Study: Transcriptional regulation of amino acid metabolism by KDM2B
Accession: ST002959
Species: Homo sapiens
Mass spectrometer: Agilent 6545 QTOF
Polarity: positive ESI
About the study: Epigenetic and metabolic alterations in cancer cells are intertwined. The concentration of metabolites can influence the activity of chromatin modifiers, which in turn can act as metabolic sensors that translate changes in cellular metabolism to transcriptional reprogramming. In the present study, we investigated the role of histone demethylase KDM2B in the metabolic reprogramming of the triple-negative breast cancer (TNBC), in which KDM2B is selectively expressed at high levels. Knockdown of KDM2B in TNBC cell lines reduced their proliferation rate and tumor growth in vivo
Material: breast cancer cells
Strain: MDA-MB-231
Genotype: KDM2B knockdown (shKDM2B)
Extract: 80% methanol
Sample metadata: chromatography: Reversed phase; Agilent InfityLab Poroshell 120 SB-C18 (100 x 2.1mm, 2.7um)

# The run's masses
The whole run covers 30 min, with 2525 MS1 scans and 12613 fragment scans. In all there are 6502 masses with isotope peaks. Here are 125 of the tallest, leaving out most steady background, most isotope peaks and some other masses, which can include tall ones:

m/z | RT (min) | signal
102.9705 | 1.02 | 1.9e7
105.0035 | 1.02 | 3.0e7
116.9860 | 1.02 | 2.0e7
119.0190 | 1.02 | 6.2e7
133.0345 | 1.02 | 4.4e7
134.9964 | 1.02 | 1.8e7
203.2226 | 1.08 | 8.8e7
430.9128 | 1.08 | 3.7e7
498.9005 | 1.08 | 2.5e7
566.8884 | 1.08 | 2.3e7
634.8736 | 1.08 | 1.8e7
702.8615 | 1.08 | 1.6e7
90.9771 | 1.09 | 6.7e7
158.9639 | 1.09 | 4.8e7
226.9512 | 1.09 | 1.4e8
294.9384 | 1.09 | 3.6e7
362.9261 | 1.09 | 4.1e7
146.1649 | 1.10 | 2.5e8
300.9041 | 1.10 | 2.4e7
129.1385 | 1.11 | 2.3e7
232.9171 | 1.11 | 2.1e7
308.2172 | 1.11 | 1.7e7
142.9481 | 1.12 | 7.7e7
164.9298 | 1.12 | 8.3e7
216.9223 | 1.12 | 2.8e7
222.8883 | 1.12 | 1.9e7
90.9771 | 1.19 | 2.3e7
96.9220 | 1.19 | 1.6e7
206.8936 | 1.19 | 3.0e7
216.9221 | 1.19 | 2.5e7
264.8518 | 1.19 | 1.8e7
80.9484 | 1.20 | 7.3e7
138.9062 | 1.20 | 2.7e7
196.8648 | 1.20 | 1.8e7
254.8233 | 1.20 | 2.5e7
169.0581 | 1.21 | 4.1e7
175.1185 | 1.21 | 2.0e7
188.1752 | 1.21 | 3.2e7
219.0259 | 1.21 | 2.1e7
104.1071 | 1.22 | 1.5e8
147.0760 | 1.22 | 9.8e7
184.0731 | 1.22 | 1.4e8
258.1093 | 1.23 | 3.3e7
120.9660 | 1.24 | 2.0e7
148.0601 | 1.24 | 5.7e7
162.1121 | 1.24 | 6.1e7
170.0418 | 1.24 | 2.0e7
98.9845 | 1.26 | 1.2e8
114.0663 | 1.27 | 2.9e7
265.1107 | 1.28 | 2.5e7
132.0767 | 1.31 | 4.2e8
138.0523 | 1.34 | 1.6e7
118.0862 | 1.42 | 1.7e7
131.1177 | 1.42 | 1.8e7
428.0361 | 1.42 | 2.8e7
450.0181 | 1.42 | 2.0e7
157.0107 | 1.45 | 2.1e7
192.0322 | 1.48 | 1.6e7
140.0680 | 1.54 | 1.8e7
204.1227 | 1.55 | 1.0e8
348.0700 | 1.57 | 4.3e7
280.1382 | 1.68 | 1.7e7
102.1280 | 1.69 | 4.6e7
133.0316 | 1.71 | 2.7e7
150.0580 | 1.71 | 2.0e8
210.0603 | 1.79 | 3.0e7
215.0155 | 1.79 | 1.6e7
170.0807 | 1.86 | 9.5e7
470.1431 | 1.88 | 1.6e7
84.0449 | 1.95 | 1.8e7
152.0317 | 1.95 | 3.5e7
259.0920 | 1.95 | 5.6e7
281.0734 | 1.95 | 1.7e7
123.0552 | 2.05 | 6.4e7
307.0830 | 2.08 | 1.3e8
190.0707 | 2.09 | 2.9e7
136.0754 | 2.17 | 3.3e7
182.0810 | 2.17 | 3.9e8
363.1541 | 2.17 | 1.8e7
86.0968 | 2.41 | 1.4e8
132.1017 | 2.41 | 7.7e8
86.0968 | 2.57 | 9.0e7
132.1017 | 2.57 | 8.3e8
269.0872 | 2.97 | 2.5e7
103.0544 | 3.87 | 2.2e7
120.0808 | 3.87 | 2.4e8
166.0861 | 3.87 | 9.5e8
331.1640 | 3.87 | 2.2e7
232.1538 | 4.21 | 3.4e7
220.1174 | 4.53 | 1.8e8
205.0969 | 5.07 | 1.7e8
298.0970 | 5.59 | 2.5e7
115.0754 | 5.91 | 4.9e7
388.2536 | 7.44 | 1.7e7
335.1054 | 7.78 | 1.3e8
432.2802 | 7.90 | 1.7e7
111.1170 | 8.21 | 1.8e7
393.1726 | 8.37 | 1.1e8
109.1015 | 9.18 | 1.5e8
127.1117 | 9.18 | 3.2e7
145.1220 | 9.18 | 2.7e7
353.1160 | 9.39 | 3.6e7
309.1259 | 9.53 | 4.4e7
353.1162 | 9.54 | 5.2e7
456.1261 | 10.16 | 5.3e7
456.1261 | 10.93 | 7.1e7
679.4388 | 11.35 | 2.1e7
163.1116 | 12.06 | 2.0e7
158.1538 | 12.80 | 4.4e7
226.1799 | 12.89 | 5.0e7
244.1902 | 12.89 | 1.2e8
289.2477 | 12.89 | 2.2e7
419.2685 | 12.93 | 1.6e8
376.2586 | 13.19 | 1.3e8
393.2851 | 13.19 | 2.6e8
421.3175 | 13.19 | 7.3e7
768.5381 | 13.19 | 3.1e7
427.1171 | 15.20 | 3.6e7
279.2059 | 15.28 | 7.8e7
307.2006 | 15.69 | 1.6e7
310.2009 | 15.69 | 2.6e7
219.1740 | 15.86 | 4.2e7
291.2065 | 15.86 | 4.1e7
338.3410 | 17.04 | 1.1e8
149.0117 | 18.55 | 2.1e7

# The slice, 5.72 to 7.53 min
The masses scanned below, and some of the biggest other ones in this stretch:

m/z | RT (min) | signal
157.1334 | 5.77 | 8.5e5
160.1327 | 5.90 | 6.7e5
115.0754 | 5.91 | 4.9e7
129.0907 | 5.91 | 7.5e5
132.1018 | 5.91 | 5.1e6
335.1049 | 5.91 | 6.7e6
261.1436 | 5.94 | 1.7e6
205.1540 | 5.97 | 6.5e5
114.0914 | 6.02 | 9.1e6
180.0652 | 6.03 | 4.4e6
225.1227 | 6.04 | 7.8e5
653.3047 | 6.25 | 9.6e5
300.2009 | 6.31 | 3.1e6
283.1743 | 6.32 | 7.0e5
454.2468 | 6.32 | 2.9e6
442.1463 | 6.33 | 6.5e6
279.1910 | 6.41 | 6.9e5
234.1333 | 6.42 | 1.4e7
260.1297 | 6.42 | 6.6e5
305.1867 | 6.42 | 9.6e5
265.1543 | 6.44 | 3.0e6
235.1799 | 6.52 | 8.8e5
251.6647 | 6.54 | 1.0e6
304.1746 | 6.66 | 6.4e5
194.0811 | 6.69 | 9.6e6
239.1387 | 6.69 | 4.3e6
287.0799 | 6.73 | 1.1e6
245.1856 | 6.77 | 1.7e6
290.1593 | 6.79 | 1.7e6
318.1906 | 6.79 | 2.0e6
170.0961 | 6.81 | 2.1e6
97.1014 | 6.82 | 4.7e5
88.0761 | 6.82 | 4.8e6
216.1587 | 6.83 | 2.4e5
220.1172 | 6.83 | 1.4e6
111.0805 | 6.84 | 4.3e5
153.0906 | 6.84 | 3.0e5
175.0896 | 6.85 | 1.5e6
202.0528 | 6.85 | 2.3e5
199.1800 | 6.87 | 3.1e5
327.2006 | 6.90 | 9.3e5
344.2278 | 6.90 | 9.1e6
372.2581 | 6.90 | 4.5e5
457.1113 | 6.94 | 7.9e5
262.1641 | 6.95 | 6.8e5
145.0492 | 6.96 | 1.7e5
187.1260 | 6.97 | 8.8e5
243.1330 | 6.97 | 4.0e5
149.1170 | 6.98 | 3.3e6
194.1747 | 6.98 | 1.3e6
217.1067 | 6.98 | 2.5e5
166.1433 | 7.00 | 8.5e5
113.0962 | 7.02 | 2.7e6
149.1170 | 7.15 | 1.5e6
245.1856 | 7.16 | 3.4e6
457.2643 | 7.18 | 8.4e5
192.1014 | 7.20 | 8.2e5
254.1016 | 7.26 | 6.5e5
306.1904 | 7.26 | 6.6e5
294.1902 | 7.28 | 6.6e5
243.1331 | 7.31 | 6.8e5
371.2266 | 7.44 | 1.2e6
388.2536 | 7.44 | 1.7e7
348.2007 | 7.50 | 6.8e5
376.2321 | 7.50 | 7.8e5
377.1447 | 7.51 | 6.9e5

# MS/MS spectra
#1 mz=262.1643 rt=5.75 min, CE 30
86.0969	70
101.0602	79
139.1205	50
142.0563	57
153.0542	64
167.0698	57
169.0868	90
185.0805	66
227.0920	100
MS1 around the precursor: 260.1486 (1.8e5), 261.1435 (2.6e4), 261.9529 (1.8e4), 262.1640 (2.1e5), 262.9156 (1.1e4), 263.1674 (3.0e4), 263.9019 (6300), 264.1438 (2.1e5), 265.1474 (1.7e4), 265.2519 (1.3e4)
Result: Composition C12H24NO5+; not identified further. This scan alone may not settle the call.

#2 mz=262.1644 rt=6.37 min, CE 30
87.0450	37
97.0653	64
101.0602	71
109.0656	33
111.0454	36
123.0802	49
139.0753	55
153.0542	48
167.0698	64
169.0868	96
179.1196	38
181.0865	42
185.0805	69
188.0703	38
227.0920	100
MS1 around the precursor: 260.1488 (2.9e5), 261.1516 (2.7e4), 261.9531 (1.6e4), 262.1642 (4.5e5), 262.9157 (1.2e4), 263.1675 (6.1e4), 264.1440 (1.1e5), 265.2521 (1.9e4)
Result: Ion formula probably C12H24NO5+.
Peak formulas, by exact mass: 185.0805 = C9H13O4+ | 181.0865 = C10H13O3+ | 169.0868 = C9H13O3+ | 139.0753 = C8H11O2+ | 123.0802 = C8H11O+ | 111.0454 = C6H7O2+ | 109.0656 = C7H9O+ | 101.0602 = C5H9O2+ | 97.0653 = C6H9O+ | 87.0450 = C4H7O2+

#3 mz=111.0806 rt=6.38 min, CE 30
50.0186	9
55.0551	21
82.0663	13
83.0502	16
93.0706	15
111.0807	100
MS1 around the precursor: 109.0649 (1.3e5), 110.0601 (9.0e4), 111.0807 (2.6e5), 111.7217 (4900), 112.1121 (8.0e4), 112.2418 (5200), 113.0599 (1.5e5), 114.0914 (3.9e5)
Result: C7H11O+; most likely C7H10O as [M+H]+. No structure assigned.
Peak formulas, by exact mass: 111.0807 = precursor | 93.0706 = C7H9+ | 83.0502 = C5H7O+ | 55.0551 = C4H7+

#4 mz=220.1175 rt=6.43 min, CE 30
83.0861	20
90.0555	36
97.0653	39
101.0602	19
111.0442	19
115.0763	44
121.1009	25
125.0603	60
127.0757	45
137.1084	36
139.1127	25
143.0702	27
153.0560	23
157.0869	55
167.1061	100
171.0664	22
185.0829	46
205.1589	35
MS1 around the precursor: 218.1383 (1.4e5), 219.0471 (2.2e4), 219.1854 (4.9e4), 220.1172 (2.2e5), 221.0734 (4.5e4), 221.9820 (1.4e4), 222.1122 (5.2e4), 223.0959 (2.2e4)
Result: Composition C9H18NO5+; not identified further.
Peak formulas, by exact mass: 171.0664 = C8H11O4+ | 157.0869 = C8H13O3+ | 153.0560 = C8H9O3+ | 143.0702 = C7H11O3+ | 127.0757 = C7H11O2+ | 125.0603 = C7H9O2+ | 115.0763 = C6H11O2+ | 111.0442 = C6H7O2+ | 101.0602 = C5H9O2+ | 97.0653 = C6H9O+ | 83.0861 = C6H11+

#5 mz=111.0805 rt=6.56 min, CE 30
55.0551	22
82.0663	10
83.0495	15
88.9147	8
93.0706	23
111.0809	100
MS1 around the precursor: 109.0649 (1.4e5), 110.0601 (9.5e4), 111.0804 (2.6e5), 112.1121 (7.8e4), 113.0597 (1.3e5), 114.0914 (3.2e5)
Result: C7H11O+; most likely C7H10O as [M+H]+. No structure assigned.
Peak formulas, by exact mass: 111.0809 = precursor | 93.0706 = C7H9+ | 83.0495 = C5H7O+ | 55.0551 = C4H7+

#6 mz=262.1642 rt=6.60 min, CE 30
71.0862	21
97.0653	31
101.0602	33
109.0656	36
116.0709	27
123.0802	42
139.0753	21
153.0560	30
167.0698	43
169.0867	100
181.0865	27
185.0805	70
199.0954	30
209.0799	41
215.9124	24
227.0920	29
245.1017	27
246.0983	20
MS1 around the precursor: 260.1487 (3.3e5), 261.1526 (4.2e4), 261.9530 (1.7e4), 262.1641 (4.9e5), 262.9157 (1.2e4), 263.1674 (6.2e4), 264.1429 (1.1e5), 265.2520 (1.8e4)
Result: Composition C12H24NO5+; not identified further.
Peak formulas, by exact mass: 185.0805 = C9H13O4+ | 181.0865 = C10H13O3+ | 169.0867 = C9H13O3+ | 139.0753 = C8H11O2+ | 123.0802 = C8H11O+ | 109.0656 = C7H9O+ | 101.0602 = C5H9O2+ | 97.0653 = C6H9O+ | 71.0862 = C5H11+

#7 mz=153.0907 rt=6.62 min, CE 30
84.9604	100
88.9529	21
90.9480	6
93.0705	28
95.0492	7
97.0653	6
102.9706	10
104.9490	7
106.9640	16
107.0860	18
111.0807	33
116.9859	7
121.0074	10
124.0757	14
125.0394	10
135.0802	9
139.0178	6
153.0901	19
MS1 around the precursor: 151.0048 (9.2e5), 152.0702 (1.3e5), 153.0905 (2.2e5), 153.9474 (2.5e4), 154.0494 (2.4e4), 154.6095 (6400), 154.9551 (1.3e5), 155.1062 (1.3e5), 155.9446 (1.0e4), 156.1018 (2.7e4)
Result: C9H13O2+; most likely C9H12O2 as [M+H]+. No structure assigned. Some main peaks are unassigned, so the spectrum may be mixed.

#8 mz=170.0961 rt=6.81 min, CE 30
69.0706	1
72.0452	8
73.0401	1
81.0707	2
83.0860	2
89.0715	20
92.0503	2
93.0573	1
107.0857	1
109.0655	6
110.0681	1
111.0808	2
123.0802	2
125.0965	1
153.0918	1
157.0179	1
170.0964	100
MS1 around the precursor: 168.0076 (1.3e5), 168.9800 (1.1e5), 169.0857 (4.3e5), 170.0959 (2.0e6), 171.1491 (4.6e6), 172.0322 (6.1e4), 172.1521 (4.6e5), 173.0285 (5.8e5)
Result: Composition C12H12N+; not identified further.

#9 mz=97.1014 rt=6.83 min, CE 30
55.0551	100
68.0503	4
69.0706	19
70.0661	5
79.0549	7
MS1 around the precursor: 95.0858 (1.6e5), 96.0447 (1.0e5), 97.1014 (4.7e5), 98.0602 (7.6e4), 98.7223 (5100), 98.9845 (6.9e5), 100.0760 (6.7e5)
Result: Precursor loses C2H4 to 69.0706, C3H6 to 55.0551. By mass alone: 69.0706 C5H9+.

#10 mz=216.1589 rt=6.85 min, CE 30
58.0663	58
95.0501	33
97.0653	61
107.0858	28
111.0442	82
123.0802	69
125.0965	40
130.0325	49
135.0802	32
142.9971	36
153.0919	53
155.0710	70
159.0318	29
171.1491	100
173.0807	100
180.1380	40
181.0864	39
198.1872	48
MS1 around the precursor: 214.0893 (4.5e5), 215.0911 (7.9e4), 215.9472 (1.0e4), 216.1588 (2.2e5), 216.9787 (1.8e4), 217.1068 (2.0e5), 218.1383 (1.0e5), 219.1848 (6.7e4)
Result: Composition C11H22NO3+; not identified further.

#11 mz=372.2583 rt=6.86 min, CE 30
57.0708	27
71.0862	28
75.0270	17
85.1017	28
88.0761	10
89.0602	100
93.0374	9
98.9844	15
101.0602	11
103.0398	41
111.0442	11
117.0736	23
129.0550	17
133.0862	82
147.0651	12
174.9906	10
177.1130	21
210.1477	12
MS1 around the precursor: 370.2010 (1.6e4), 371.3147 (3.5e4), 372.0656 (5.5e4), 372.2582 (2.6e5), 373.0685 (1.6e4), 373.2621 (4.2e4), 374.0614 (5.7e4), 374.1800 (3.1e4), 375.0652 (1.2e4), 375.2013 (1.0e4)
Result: Ion formula probably C16H38NO8+. The call may need more than this one scan.
Possible structures for C16H34O8 [M+NH4]+ (probability): CCOCCOCCOCCOCCOCCOCCOCCO, p=45% | other, p=55%
Peak formulas, by exact mass: 177.1130 = C8H17O4+ | 147.0651 = C6H11O4+ | 133.0862 = C6H13O3+ | 129.0550 = C6H9O3+ | 111.0442 = C6H7O2+ | 103.0398 = C4H7O3+ | 101.0602 = C5H9O2+ | 89.0602 = C4H9O2+ | 85.1017 = C6H13+ | 71.0862 = C5H11+ | 57.0708 = C4H9+

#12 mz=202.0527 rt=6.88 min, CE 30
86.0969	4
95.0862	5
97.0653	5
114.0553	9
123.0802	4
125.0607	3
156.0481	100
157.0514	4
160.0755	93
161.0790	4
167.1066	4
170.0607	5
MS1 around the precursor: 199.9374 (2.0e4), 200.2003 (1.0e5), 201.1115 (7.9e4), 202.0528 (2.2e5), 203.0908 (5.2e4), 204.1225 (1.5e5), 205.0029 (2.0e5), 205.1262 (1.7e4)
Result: C8H12NO3S+; most likely C8H11NO3S as [M+H]+. No structure assigned.
Peak formulas, by exact mass: 156.0481 = C7H10NOS+ | 123.0802 = C8H11O+ | 114.0553 = C5H8NO2+ | 97.0653 = C6H9O+ | 95.0862 = C7H11+ | 86.0969 = C5H12N+

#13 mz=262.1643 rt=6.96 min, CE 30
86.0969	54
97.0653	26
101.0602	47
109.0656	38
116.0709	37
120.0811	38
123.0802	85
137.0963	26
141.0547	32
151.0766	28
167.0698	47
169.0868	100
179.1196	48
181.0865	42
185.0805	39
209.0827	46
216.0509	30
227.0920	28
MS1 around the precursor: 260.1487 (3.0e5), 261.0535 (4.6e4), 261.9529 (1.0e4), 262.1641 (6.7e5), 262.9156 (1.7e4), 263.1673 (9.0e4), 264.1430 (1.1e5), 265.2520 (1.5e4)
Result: Ion formula probably C12H24NO5+.
Peak formulas, by exact mass: 185.0805 = C9H13O4+ | 181.0865 = C10H13O3+ | 169.0868 = C9H13O3+ | 151.0766 = C9H11O2+ | 141.0547 = C7H9O3+ | 137.0963 = C9H13O+ | 123.0802 = C8H11O+ | 120.0811 = C8H10N+ | 116.0709 = C5H10NO2+ | 109.0656 = C7H9O+ | 101.0602 = C5H9O2+ | 97.0653 = C6H9O+ | 86.0969 = C5H12N+

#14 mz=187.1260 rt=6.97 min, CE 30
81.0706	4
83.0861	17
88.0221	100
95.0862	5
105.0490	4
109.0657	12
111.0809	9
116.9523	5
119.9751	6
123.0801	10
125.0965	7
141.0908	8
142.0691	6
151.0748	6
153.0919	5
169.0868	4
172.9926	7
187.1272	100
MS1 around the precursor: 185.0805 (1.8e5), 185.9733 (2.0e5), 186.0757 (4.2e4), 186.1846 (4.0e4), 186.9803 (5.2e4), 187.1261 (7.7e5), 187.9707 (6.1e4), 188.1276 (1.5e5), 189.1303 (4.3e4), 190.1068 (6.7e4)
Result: Ion formula probably C9H19N2S+. This scan alone may not settle the call.
Possible structures for C9H18N2S [M+H]+ (probability): 3-cyclohexyl-1,1-dimethylthiourea, CN(C)C(=S)NC1CCCCC1, p=28% | other, p=72%
Peak formulas, by exact mass: 187.1272 = precursor | 142.0691 = C7H12NS+ | 105.0490 = C3H9N2S+ | 95.0862 = C7H11+ | 88.0221 = C3H6NS+ | 83.0861 = C6H11+ | 81.0706 = C6H9+

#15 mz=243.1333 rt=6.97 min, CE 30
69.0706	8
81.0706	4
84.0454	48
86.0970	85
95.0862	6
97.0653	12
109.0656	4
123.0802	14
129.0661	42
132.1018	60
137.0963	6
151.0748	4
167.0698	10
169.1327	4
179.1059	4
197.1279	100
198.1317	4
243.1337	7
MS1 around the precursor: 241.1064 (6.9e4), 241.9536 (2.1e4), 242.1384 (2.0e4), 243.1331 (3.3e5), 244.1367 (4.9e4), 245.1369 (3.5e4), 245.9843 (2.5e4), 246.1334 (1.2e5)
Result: C11H19N2O4+; most likely C11H18N2O4 as [M+H]+. No structure assigned. Likely class: Carboxylic acids and derivatives.
Possible structures for C11H18N2O4 [M+H]+ (probability): 3-(5-butan-2-yl-3,6-dioxopiperazin-2-yl)propanoic acid, CCC(C)C1NC(=O)C(CCC(=O)O)NC1=O, p=4% | PyroglutamylIsoleucine, CCC(C)C(NC(=O)C1CCC(=O)N1)C(=O)O, p=4% | Pyroglutamylleucine, CC(C)CC(NC(=O)C1CCC(=O)N1)C(=O)O, p=4% | other, p=88%
Peak formulas, by exact mass: 243.1337 = precursor | 137.0963 = C9H13O+ | 132.1018 = C6H14NO2+ | 129.0661 = C5H9N2O2+ | 123.0802 = C8H11O+ | 97.0653 = C6H9O+ | 95.0862 = C7H11+ | 86.0970 = C5H12N+ | 84.0454 = C4H6NO+ | 69.0706 = C5H9+

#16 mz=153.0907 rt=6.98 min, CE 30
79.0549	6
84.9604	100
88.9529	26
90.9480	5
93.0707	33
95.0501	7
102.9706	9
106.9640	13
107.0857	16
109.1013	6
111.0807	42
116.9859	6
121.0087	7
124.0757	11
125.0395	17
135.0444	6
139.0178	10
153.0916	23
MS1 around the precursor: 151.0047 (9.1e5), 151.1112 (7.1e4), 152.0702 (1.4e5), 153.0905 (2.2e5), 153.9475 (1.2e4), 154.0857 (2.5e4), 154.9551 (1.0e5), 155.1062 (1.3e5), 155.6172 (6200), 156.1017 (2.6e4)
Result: C9H13O2+; most likely C9H12O2 as [M+H]+. No structure assigned. Some main peaks are unassigned, so the spectrum may be mixed.

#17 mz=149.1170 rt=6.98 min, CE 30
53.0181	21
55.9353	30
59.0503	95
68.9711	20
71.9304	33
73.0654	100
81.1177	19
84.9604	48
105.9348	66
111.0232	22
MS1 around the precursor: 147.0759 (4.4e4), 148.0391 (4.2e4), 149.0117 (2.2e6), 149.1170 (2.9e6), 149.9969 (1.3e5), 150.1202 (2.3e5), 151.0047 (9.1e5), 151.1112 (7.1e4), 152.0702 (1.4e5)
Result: Ion formula probably C7H17O3+. This scan alone may not settle the call.

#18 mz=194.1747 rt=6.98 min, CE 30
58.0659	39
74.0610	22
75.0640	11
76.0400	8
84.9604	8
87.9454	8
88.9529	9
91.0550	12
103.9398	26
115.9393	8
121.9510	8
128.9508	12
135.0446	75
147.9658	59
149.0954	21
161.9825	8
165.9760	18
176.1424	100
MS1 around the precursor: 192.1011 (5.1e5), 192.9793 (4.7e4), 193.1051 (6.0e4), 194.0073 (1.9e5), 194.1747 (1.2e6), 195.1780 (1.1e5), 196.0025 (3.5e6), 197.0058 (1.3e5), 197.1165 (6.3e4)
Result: Ion formula probably C9H24NO3+. The call may need more than this one scan.

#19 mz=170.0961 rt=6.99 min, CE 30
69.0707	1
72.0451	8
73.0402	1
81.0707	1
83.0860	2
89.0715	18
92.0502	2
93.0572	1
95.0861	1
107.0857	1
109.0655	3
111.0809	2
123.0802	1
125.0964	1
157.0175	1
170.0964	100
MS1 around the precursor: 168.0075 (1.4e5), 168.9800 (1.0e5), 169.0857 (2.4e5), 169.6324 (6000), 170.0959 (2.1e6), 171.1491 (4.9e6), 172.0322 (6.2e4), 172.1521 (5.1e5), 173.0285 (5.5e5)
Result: Composition C12H12N+; not identified further.

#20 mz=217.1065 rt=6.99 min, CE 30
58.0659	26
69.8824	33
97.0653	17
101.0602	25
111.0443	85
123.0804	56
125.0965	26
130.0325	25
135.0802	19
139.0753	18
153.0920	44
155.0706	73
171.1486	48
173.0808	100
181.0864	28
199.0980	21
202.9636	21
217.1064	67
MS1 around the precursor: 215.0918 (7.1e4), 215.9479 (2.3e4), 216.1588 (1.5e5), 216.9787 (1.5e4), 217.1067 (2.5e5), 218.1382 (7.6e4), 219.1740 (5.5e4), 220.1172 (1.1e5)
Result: Ion formula probably C10H17O5+.
Peak formulas, by exact mass: 217.1064 = precursor | 199.0980 = C10H15O4+ | 181.0864 = C10H13O3+ | 173.0808 = C8H13O4+ | 155.0706 = C8H11O3+ | 153.0920 = C9H13O2+ | 139.0753 = C8H11O2+ | 135.0802 = C9H11O+ | 125.0965 = C8H13O+ | 123.0804 = C8H11O+ | 111.0443 = C6H7O2+ | 101.0602 = C5H9O2+ | 97.0653 = C6H9O+

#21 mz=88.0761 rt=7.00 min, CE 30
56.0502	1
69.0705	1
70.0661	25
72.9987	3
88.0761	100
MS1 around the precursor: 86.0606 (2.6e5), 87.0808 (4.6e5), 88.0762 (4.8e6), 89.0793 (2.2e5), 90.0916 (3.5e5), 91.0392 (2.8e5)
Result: Precursor loses H2O to 70.0661.

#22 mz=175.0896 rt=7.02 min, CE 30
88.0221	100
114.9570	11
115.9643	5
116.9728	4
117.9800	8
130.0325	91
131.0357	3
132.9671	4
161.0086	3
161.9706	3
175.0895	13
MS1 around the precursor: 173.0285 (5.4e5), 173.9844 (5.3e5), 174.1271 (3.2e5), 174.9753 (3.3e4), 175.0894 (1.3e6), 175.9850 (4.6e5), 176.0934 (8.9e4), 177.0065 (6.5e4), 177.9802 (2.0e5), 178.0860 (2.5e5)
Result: C7H15N2OS+; most likely C7H14N2OS as [M+H]+. No structure assigned.
Possible structures for C7H14N2OS [M+H]+ (probability): N,N-dimethylmorpholine-4-carbothioamide, CN(C)C(=S)N1CCOCC1, p=37% | other, p=63%
Peak formulas, by exact mass: 175.0895 = precursor | 130.0325 = C5H8NOS+ | 88.0221 = C3H6NS+

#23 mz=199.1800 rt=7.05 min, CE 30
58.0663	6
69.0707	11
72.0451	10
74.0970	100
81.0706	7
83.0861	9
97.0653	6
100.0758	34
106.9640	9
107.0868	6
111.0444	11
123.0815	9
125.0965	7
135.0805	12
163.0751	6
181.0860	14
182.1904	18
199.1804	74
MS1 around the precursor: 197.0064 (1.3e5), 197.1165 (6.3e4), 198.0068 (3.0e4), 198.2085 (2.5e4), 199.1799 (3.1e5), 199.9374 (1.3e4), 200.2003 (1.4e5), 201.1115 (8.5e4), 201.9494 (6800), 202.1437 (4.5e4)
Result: C11H23N2O+; most likely C11H22N2O as [M+H]+. No structure assigned.
Possible structures for C11H22N2O [M+H]+ (probability): 3-cyclohexyl-1,1-diethylurea, CCN(CC)C(=O)NC1CCCCC1, p=42% | 3-(cyclopentylmethyl)-1,1-diethylurea, CCN(CC)C(=O)NCC1CCCC1, p=6% | other, p=52%
Peak formulas, by exact mass: 199.1804 = precursor | 125.0965 = C8H13O+ | 107.0868 = C8H11+ | 100.0758 = C5H10NO+ | 97.0653 = C6H9O+ | 83.0861 = C6H11+ | 81.0706 = C6H9+ | 74.0970 = C4H12N+ | 72.0451 = C3H6NO+ | 69.0707 = C5H9+ | 58.0663 = C3H8N+

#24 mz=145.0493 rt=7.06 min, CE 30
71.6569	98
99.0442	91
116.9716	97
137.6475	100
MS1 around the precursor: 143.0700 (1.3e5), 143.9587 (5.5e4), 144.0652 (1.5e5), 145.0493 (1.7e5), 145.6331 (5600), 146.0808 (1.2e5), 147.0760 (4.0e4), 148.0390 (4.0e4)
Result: Composition C6H9O4+; not identified further. This scan alone may not settle the call. Some main peaks are unassigned, so the spectrum may be mixed.

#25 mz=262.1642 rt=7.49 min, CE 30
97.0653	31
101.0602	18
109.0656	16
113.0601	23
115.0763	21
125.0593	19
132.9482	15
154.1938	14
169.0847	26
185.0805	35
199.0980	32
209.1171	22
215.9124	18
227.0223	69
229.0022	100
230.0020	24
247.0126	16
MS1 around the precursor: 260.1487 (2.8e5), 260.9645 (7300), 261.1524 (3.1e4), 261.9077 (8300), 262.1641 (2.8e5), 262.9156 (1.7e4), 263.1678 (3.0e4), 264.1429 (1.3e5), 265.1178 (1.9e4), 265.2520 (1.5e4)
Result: Composition C12H24NO5+; not identified further. This ion alone may not settle the call.

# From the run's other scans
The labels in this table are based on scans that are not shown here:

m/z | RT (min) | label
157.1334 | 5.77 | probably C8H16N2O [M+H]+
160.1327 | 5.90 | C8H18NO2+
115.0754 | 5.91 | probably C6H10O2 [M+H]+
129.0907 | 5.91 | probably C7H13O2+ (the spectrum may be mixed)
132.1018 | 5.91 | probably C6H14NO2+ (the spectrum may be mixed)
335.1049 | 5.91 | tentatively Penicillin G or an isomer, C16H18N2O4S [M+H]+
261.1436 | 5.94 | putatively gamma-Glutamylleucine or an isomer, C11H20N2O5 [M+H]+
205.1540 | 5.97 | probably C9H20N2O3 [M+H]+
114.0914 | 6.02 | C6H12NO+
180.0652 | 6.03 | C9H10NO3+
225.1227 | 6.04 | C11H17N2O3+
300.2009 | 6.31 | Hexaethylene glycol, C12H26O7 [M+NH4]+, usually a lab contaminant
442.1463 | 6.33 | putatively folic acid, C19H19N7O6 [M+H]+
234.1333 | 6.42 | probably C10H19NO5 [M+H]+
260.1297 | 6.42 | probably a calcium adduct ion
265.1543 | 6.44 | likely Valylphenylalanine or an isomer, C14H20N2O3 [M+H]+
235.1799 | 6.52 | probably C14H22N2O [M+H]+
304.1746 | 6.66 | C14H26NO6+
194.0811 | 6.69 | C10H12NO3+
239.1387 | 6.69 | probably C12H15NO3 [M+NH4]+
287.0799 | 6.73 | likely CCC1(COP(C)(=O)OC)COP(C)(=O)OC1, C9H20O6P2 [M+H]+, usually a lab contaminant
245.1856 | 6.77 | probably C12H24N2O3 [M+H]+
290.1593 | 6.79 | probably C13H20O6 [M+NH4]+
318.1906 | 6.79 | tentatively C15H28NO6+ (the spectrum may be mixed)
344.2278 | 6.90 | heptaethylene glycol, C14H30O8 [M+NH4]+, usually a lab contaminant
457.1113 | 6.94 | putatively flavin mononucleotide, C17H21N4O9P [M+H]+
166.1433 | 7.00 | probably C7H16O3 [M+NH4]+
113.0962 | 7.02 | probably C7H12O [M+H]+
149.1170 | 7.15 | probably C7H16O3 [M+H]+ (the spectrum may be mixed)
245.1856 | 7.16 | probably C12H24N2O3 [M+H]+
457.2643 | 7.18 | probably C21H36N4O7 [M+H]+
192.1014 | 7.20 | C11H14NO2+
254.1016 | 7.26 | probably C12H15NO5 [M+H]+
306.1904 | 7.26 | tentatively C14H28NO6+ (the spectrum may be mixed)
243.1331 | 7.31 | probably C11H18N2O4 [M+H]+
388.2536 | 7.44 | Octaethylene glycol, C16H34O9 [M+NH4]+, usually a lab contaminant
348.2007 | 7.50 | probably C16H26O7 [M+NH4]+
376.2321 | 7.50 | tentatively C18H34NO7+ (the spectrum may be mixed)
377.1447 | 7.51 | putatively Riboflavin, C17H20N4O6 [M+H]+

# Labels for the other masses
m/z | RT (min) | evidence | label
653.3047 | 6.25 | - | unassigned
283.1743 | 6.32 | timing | probably [M+H]+ of the molecule that gives 300.2009 (Hexaethylene glycol), usually a lab contaminant
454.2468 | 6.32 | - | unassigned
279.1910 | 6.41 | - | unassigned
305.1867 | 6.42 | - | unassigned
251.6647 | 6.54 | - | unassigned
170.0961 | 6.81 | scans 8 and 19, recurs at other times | probably C12H12N+ (perhaps background, or a peak's tail)
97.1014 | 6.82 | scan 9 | unassigned
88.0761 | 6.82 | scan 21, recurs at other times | unassigned (perhaps background, or a peak's tail)
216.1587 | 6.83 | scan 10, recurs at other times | probably C11H22NO3+ (perhaps background, or a peak's tail)
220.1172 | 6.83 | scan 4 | C9H18NO5+
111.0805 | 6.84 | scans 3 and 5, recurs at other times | probably C7H10O [M+H]+ (perhaps background, or a peak's tail)
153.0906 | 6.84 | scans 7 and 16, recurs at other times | probably C9H12O2 [M+H]+ (the spectrum may be mixed) (perhaps background, or a peak's tail)
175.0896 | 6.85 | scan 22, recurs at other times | probably C7H14N2OS [M+H]+ (perhaps background, or a peak's tail)
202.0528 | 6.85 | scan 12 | probably C8H11NO3S [M+H]+
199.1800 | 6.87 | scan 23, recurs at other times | probably C11H22N2O [M+H]+ (perhaps background, or a peak's tail)
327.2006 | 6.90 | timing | probably [M+H]+ of the molecule that gives 344.2278 (heptaethylene glycol), usually a lab contaminant
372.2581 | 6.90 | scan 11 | tentatively C16H38NO8+
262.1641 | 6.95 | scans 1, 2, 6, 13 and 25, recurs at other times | probably C12H24NO5+ (perhaps background, or a peak's tail)
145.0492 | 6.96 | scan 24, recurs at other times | probably C6H9O4+ (the spectrum may be mixed) (perhaps background, or a peak's tail)
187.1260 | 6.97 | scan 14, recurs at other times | tentatively C9H19N2S+ (perhaps background, or a peak's tail)
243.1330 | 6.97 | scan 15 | probably C11H18N2O4 [M+H]+
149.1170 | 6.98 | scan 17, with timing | probably [M+H]+ of the molecule that gives 166.1433 (C7H16O3)
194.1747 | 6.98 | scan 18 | tentatively C9H24NO3+
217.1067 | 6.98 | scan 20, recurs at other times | tentatively C10H17O5+ (perhaps background, or a peak's tail)
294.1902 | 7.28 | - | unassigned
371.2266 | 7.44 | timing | probably [M+H]+ of the molecule that gives 388.2536 (Octaethylene glycol), usually a lab contaminant

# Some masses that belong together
- At 6.31 min, 2 masses probably come from one molecule, Hexaethylene glycol (C12H26O7), usually a lab contaminant: 300.2009 [M+NH4]+ and 283.1743 [M+H]+.
- At 6.90 min, 2 masses probably come from one molecule, heptaethylene glycol (C14H30O8), usually a lab contaminant: 344.2278 [M+NH4]+ and 327.2006 [M+H]+.
- At 7.00 min, 2 masses probably come from one molecule, C7H16O3: 166.1433 [M+NH4]+ and 149.1170 [M+H]+.
- At 7.44 min, 2 masses probably come from one molecule, Octaethylene glycol (C16H34O9), usually a lab contaminant: 388.2536 [M+NH4]+ and 371.2266 [M+H]+.